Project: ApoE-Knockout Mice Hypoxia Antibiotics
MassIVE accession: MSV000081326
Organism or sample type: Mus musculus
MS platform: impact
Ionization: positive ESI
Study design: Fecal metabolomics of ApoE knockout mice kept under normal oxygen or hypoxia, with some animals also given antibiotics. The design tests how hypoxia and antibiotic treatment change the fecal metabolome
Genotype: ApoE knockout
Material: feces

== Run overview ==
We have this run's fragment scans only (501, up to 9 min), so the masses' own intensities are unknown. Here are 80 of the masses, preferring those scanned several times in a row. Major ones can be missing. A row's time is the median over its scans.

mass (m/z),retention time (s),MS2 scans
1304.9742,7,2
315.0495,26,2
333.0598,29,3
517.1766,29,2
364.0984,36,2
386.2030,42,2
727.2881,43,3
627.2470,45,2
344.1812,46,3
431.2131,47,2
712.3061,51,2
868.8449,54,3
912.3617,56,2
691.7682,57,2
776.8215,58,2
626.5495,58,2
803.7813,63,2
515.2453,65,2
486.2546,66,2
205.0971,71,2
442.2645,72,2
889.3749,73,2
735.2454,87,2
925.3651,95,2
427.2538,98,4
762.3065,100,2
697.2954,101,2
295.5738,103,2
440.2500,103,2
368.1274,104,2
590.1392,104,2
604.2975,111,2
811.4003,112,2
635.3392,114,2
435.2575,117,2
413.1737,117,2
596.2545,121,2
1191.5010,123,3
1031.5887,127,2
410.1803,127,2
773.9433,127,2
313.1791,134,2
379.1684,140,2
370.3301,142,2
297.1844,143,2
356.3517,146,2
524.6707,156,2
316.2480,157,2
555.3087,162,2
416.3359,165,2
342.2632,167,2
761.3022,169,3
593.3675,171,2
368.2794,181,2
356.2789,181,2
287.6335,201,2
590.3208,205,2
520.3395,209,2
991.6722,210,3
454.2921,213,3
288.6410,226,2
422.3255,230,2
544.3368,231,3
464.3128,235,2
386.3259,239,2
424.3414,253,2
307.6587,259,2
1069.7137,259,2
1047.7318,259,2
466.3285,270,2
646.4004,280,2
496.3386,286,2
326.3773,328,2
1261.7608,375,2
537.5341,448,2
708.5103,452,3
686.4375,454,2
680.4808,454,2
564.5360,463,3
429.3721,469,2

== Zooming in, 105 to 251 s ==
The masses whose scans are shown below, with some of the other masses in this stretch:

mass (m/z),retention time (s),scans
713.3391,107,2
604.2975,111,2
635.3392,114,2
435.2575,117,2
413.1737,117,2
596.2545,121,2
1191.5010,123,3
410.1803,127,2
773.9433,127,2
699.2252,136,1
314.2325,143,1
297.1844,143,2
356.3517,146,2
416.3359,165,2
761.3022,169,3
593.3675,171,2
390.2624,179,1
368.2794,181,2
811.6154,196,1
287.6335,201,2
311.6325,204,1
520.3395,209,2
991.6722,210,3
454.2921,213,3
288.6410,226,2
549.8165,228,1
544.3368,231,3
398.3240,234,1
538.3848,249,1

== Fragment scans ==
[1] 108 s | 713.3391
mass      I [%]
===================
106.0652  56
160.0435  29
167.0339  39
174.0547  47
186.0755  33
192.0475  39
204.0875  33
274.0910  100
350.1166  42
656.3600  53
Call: Best formula C38H45FN8O3S as [M+H]+; not identified further.
Fragment ions: 656.3600: C36H45FN8O3+•; 274.0910: C12H17FNO3S+; 204.0875: C9H10N5O+; 192.0475: C10H10NOS+; 160.0435: C9H5FN2+•

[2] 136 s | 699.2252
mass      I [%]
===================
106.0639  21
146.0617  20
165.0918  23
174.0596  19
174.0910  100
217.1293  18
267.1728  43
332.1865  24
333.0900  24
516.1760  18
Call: Tentatively CC1(C)SC(C(NC(=O)C(N)c2ccccc2)C(=O)NC(C(=O)NC2C(=O)N3C2SC(C)(C)C3C(=O)O)c2ccccc2)NC1C(=O)O or a related isomer (C32H38N6O8S2, [M+H]+). This scan alone may not settle the call. Estimated probability 0.50.
Candidates, with the chance of each: 32% CC1(C)SC(C(NC(=O)C(N)c2ccccc2)C(=O)NC(C(=O)NC2C(=O)N3C2SC(C)(C)C3C(=O)O)c2ccccc2)NC1C(=O)O as [M+H]+; 26% Ampicillin, CC1(C)SC2C(NC(=O)C(N)c3ccccc3)C(=O)N2C1C(=O)O as [2M+H]+; 42% not listed
Fragment ions: 217.1293: C8H17N4O3+; 174.0910: C11H12NO+

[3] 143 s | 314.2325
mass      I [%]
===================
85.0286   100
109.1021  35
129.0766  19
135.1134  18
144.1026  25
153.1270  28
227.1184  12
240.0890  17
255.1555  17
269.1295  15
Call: Composition C17H32NO4+; not identified further. Estimated probability 0.92. Likely class: Fatty Acyls.
Fragment ions: 153.1270: C10H17O+ (loss of C7H15NO3); 144.1026: C7H14NO2+ (loss of C10H18O2); 85.0286: C4H5O2+

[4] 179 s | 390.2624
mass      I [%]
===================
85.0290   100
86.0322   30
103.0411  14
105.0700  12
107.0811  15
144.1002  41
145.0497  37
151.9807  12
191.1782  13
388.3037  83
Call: Composition C21H37NNaO4+; not identified further. This ion alone may not settle the call. Estimated probability 0.95.
Fragment ions: 191.1782: C14H23+ (loss of C7H14NNaO4); 145.0497: C6H9O4+; 105.0700: C8H9+; 103.0411: C7H5N+•; 85.0290: C4H5O2+

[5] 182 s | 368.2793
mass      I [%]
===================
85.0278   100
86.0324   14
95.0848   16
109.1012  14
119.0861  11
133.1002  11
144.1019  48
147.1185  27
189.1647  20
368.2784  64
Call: Fragments are those of a acylcarnitine. Mass fits CAR 14:2, C21H37NO4, as [M+H]+.
Fragment ions: 368.2784: precursor; 144.1019: C7H14NO2+; 133.1002: C10H13+; 119.0861: C9H11+; 109.1012: C8H13+; 95.0848: C7H11+; 85.0278: C4H5O2+

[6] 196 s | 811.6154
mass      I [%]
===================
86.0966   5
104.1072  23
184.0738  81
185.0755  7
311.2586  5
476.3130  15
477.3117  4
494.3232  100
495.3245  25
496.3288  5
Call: By mass alone: 104.1072 C5H14NO+, 86.0966 C5H12N+. Commonly read as 104.1072 (choline), though other structures fit.

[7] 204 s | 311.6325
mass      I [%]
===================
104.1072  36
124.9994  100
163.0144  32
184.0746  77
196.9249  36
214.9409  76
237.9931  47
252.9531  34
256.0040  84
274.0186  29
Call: By mass alone: 104.1072 C5H14NO+. Commonly read as 104.1072 (choline), though other structures fit.

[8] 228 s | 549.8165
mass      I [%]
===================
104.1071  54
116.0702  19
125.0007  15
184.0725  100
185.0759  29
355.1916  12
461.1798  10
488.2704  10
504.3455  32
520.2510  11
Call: By mass alone: 116.0702 C5H10NO2+, 104.1071 C5H14NO+. Commonly read as 104.1071 (choline), though other structures fit.

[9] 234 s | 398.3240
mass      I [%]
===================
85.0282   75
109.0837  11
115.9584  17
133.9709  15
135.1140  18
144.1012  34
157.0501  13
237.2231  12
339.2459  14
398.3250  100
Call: Composition C23H44NO4+; not identified further. This scan alone may not settle the call.

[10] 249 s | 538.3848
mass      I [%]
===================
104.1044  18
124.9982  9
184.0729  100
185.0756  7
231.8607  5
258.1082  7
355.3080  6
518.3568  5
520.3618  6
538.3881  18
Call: Ion C27H57NO7P+, likely [M+H]+ of C27H56NO7P; structure open. Estimated probability 0.92.
Candidates for C27H56NO7P [M+H]+, with the chance of each: 11% CCCCCCCCCCCC(=O)CCCCCCOCC(COP(=O)([O-])OCC[N+](C)(C)C)OC; 7% CCCCCCCCCCCCCCC(=O)CCCOCC(COP(=O)([O-])OCC[N+](C)(C)C)OC; 3% CCCCCCCCCCCCCCCCOCC(CCOP(=O)([O-])OCC[N+](C)(C)C)OC(C)=O; 79% not listed
Fragment ions: 538.3881: precursor; 184.0729: C5H15NO4P+

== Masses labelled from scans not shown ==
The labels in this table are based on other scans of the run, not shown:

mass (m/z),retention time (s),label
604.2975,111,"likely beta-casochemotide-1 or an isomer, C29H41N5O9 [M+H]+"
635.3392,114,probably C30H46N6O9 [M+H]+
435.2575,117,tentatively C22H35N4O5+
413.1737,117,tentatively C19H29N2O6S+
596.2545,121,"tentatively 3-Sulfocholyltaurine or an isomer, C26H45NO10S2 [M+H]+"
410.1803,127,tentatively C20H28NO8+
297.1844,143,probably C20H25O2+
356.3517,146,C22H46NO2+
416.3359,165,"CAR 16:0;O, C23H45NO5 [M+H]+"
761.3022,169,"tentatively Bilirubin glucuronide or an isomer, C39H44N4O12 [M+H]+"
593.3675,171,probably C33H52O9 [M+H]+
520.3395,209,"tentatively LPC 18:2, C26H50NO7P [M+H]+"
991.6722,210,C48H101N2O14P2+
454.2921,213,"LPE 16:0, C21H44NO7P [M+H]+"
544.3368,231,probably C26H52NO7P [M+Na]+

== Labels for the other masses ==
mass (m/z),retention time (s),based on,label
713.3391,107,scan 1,probably C38H45FN8O3S [M+H]+
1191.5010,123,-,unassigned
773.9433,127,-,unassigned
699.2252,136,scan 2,"tentatively CC1(C)SC(C(NC(=O)C(N)c2ccccc2)C(=O)NC(C(=O)NC2C(=O)N3C2SC(C)(C)C3C(=O)O)c2ccccc2)NC1C(=O)O or an isomer, C32H38N6O8S2 [M+H]+"
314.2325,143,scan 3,C17H32NO4+
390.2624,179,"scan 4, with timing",probably [M+Na]+ of the molecule that gives 368.2794 (CAR 14:2)
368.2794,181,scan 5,"CAR 14:2, C21H37NO4 [M+H]+"
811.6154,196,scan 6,unassigned
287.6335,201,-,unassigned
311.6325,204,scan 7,unassigned
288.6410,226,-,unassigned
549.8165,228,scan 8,unassigned
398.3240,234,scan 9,probably C23H44NO4+
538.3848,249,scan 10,probably C27H56NO7P [M+H]+

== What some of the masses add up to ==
- At 181 s, 2 masses probably come from one molecule, CAR 14:2 (C21H37NO4): 368.2794 [M+H]+ and 390.2624 [M+Na]+.